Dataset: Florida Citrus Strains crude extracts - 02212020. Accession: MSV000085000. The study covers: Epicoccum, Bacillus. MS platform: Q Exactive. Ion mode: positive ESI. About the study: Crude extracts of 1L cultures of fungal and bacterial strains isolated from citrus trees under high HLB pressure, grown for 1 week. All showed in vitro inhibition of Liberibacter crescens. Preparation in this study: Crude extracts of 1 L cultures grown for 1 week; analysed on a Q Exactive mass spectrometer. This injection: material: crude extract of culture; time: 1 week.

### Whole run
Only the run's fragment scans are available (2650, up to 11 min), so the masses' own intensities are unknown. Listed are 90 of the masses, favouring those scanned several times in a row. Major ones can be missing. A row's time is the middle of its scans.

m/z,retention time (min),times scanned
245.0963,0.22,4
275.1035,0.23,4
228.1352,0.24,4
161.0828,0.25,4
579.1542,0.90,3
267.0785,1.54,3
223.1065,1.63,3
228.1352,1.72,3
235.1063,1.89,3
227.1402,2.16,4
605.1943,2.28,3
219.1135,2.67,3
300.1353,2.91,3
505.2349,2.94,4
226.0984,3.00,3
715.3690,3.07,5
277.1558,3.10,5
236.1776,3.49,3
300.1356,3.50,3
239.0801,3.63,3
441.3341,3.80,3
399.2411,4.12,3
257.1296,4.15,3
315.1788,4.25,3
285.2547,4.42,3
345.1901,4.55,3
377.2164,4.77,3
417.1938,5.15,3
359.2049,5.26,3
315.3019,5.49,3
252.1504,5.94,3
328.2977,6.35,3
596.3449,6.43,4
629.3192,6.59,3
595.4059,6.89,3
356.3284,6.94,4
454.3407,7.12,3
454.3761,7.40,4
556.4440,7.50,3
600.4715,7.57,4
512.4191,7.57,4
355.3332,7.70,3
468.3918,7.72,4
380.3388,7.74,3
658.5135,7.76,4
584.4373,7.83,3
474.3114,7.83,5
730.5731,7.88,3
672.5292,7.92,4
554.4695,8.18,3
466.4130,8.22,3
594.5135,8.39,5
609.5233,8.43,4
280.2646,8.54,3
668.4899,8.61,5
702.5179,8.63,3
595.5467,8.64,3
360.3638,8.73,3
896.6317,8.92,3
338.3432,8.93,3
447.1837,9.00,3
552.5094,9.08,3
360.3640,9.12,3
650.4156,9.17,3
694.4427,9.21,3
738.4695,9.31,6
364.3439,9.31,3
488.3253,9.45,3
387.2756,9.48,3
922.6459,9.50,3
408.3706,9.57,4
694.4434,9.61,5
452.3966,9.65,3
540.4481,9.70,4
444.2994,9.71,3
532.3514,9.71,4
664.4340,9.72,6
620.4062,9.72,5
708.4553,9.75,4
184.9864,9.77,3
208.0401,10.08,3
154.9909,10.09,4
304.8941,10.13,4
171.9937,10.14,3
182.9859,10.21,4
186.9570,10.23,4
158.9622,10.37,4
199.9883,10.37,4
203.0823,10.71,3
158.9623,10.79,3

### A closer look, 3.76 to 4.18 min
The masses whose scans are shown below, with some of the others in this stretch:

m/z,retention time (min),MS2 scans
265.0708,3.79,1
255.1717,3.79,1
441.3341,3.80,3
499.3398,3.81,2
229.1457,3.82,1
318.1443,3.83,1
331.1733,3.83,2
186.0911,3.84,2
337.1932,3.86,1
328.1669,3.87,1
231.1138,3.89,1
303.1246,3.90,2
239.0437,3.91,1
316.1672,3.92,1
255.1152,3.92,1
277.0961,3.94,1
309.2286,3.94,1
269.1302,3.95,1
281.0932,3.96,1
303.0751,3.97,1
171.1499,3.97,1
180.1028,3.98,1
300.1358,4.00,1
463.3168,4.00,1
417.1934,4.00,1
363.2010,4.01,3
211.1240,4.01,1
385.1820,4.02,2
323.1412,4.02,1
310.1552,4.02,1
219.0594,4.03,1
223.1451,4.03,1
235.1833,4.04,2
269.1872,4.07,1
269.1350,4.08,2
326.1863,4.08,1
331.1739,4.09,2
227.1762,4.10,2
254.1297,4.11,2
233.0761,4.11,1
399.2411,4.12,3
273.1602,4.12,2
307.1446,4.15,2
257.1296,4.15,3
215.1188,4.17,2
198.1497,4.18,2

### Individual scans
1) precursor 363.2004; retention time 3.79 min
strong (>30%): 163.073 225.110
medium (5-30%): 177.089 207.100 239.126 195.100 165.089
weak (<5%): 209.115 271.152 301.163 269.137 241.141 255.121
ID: Fragments: 225.110 C7H17N2O6+, 177.089 C7H9N6+, 163.073 C6H7N6+. Likely formula C13H26N6O6 ([M+H]+, ion C13H27N6O6+).
Chance of each structure for C13H26N6O6 [M+H]+: 0.47 COCN(CO)c1nc(N(CO)COC)nc(N(COC)COC)n1; 0.21 COCN(COC)c1nc(N(CO)CO)nc(N(COC)COC)n1; 0.03 COCN(CO)c1nc(N(COC)COC)nc(N(CO)C(C)O)n1; 0.29 other

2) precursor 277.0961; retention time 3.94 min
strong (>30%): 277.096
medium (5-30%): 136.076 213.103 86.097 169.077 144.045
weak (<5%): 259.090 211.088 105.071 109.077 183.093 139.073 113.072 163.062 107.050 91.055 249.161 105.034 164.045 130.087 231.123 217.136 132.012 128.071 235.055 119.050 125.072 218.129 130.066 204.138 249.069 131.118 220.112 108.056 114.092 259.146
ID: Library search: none. No formula scored well. Neutral losses: C2H8NO4P to 136.076. Low-mass fragments fit 136.076 C8H10NO+, 113.072 C5H9N2O+, 109.077 C6H9N2+, 105.071 C8H9+, 86.097 C5H12N+.

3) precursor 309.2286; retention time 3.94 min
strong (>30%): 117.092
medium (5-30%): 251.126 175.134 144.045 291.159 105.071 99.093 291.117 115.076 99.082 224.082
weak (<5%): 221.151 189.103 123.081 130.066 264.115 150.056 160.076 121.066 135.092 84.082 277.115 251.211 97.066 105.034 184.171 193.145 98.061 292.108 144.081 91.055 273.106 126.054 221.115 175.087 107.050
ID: Tentatively PPG (5), CC(O)COC(C)COC(C)COC(C)COC(C)CO or a related isomer (C15H32O6, [M+H]+).
Chance of each structure for C15H32O6 [M+H]+: 0.43 PPG (5), CC(O)COC(C)COC(C)COC(C)COC(C)CO; 0.03 CC(O)COC(C)COCC(C)OCC(C)OCC(C)O; 0.54 other

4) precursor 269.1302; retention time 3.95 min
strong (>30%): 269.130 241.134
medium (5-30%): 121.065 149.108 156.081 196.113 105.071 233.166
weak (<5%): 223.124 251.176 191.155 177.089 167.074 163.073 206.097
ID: Likely formula C16H16N2O2 ([M+H]+, ion C16H17N2O2+).
Chance of each structure for C16H16N2O2 [M+H]+: 0.35 1-butyl-9H-pyrido[3,4-b]indole-3-carboxylic acid, CCCCc1nc(C(=O)O)cc2c1[nH]c1ccccc12; 0.12 CC(C)Cc1nc(C(=O)O)cc2c1[nH]c1ccccc12 (in silico); 0.53 other

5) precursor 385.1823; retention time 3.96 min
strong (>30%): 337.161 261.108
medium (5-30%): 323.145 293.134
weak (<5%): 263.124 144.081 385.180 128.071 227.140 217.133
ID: Appears at about the same time as scan 1, and together they fit one molecule, C13H26N6O6, as [M+H]+ there and [M+Na]+ here. So this ion is probably C13H26N6NaO6+.
Chance of each structure for C13H26N6O6 [M+Na]+: 0.32 COCN(COC)c1nc(N(CO)CO)nc(N(COC)COC)n1; 0.12 COCN(CO)c1nc(N(CO)COC)nc(N(COC)COC)n1; 0.56 other

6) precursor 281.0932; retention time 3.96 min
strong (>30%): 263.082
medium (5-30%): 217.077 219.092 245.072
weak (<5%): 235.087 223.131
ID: Likely formula C16H12N2O3 ([M+H]+, ion C16H13N2O3+).

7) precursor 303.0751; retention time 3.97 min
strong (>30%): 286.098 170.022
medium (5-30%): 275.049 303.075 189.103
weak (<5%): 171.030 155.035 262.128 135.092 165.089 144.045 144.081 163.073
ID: Appears at about the same time as scan 6, and the two masses fit one molecule, C16H12N2O3, as [M+H]+ there and [M+Na]+ here. That would make the ion C16H12N2NaO3+.

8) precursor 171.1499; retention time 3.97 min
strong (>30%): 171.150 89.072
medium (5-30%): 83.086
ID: Likely formula C9H18N2O ([M+H]+, ion C9H19N2O+).
Chance of each structure for C9H18N2O [M+H]+: 0.10 3-Cyclohexyl-1,1-dimethylurea, CN(C)C(=O)NC1CCCCC1; 0.03 1-Cyclohexyl-3-ethylurea, CCNC(=O)NC1CCCCC1; 0.87 other

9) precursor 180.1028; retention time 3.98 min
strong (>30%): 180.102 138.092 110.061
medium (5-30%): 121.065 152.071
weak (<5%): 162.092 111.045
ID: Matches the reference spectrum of phenacetin. Formula C10H13NO2, ion [M+H]+, structure CCOc1ccc(NC(C)=O)cc1. Could also be propham (CC(C)OC(=O)Nc1ccccc1).

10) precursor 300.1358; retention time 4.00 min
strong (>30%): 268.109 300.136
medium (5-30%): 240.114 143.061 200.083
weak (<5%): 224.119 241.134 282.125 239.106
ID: Likely formula C16H17N3O3 ([M+H]+, ion C16H18N3O3+).

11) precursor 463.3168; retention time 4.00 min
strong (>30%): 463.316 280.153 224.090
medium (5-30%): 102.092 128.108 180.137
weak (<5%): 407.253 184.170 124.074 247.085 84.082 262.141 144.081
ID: Likely formula C24H44N2O5 ([M+Na]+, ion C24H44N2NaO5+). This ion alone may not settle the call.

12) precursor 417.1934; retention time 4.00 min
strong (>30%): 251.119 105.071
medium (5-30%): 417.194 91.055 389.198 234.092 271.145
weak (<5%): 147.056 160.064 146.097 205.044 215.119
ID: Peaks explained: 389.198 C23H25N4O2+, 271.145 C16H19N2O2+, 251.119 C16H15N2O+, 234.092 C16H12NO+, 105.071 C8H9+, 91.055 C7H7+. Composition C24H25N4O3+; not identified further.

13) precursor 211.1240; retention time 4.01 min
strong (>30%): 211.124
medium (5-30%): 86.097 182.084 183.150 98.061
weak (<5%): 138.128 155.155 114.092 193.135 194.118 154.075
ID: Likely formula C14H14N2 ([M+H]+, ion C14H15N2+).

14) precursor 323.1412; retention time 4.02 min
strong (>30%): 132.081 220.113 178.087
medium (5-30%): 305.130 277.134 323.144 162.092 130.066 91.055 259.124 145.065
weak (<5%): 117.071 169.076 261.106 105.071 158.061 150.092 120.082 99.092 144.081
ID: Likely formula C19H18N2O3 ([M+H]+, ion C19H19N2O3+).
Chance of each structure for C19H18N2O3 [M+H]+: 0.19 O=C(CNC(Cc1ccccc1)C(=O)O)c1c[nH]c2ccccc12 (in silico); 0.81 other

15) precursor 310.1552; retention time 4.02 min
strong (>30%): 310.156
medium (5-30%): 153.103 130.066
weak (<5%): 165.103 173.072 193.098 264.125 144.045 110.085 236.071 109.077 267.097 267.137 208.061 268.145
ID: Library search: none. Formula candidates: C18H20N3O2+ 0.16. Low-mass fragments fit 165.103 C9H13N2O+, 153.103 C8H13N2O+, 130.066 C9H8N+.

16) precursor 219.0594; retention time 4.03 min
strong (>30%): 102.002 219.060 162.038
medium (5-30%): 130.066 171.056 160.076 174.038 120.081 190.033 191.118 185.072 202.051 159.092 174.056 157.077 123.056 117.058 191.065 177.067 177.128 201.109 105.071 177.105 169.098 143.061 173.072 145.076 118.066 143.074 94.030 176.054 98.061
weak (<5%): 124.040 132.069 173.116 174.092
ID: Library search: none. Formula candidates: C11H11N2OS+ 0.85. The first would be C11H10N2OS as [M+H]+. Neutral losses: H2S to 185.072, CH3NO to 174.038, CH4S to 171.056. Low-mass fragments fit 159.092 C10H11N2+, 157.077 C10H9N2+, 130.066 C9H8N+, 120.081 C8H10N+, 105.071 C8H9+.

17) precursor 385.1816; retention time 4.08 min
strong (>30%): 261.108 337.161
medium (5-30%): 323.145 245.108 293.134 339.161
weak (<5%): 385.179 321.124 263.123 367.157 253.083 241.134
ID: This mass peaks at the same time as that of scan 1, and together they fit one molecule, C13H26N6O6, as [M+H]+ there and [M+Na]+ here. That would make the ion C13H26N6NaO6+.
Chance of each structure for C13H26N6O6 [M+Na]+: 0.32 COCN(COC)c1nc(N(CO)CO)nc(N(COC)COC)n1; 0.12 COCN(CO)c1nc(N(CO)COC)nc(N(COC)COC)n1; 0.56 other

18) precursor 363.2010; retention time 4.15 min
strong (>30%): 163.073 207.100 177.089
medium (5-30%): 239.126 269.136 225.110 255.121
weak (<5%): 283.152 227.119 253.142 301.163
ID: Fragment formulas: 269.136 C10H17N6O3+, 239.126 C8H19N2O6+, 225.110 C7H17N2O6+, 207.100 C7H15N2O5+. Likely formula C13H26N6O6 ([M+H]+, ion C13H27N6O6+). Class: Organonitrogen compounds.
Chance of each structure for C13H26N6O6 [M+H]+: 0.46 COCN(CO)c1nc(N(CO)COC)nc(N(COC)COC)n1; 0.23 COCN(COC)c1nc(N(CO)CO)nc(N(COC)COC)n1; 0.31 other

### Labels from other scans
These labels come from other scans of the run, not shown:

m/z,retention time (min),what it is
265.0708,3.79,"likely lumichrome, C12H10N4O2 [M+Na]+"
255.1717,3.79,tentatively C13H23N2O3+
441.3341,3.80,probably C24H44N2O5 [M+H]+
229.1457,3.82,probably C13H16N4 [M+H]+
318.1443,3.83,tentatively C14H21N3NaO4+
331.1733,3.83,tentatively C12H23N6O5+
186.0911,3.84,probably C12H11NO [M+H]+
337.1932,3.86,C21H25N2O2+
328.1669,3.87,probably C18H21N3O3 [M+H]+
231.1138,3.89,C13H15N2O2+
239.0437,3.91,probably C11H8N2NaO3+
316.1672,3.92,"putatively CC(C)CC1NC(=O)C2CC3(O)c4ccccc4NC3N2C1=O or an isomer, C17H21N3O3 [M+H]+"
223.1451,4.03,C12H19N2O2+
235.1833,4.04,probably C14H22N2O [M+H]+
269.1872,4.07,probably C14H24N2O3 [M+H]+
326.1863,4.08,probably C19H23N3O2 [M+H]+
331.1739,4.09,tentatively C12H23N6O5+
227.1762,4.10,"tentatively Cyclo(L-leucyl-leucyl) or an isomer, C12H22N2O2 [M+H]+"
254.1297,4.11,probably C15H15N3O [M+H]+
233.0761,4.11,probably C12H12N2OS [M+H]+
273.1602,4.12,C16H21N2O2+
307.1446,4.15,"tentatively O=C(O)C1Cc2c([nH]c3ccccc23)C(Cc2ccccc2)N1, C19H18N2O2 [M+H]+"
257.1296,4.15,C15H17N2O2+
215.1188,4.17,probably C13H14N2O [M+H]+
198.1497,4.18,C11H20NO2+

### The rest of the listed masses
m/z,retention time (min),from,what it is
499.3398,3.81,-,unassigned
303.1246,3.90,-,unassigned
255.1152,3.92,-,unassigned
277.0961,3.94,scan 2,unassigned
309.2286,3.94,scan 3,"tentatively PPG (5) or an isomer, C15H32O6 [M+H]+, usually a lab contaminant"
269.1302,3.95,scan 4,probably C16H16N2O2 [M+H]+
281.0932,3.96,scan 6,probably C16H12N2O3 [M+H]+
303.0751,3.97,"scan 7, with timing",probably [M+Na]+ of the molecule that gives 281.0932 (C16H12N2O3)
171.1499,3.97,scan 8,probably C9H18N2O [M+H]+
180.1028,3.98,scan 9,"putatively phenacetin or an isomer, C10H13NO2 [M+H]+"
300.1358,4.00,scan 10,probably C16H17N3O3 [M+H]+
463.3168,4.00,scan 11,probably C24H44N2O5 [M+Na]+
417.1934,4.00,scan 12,C24H25N4O3+
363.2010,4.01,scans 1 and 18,probably C13H26N6O6 [M+H]+
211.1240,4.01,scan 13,probably C14H14N2 [M+H]+
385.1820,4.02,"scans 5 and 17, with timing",probably [M+Na]+ of the molecule that gives 363.2010 (C13H26N6O6)
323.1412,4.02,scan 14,probably C19H18N2O3 [M+H]+
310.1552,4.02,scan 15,unassigned
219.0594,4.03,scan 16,unassigned
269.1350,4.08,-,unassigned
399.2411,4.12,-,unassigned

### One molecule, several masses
- At 3.96 min, 2 masses probably come from one molecule, C16H12N2O3: 281.0932 [M+H]+ and 303.0751 [M+Na]+.
- At 4.01 min, 2 masses probably come from one molecule, C13H26N6O6: 363.2010 [M+H]+ and 385.1820 [M+Na]+.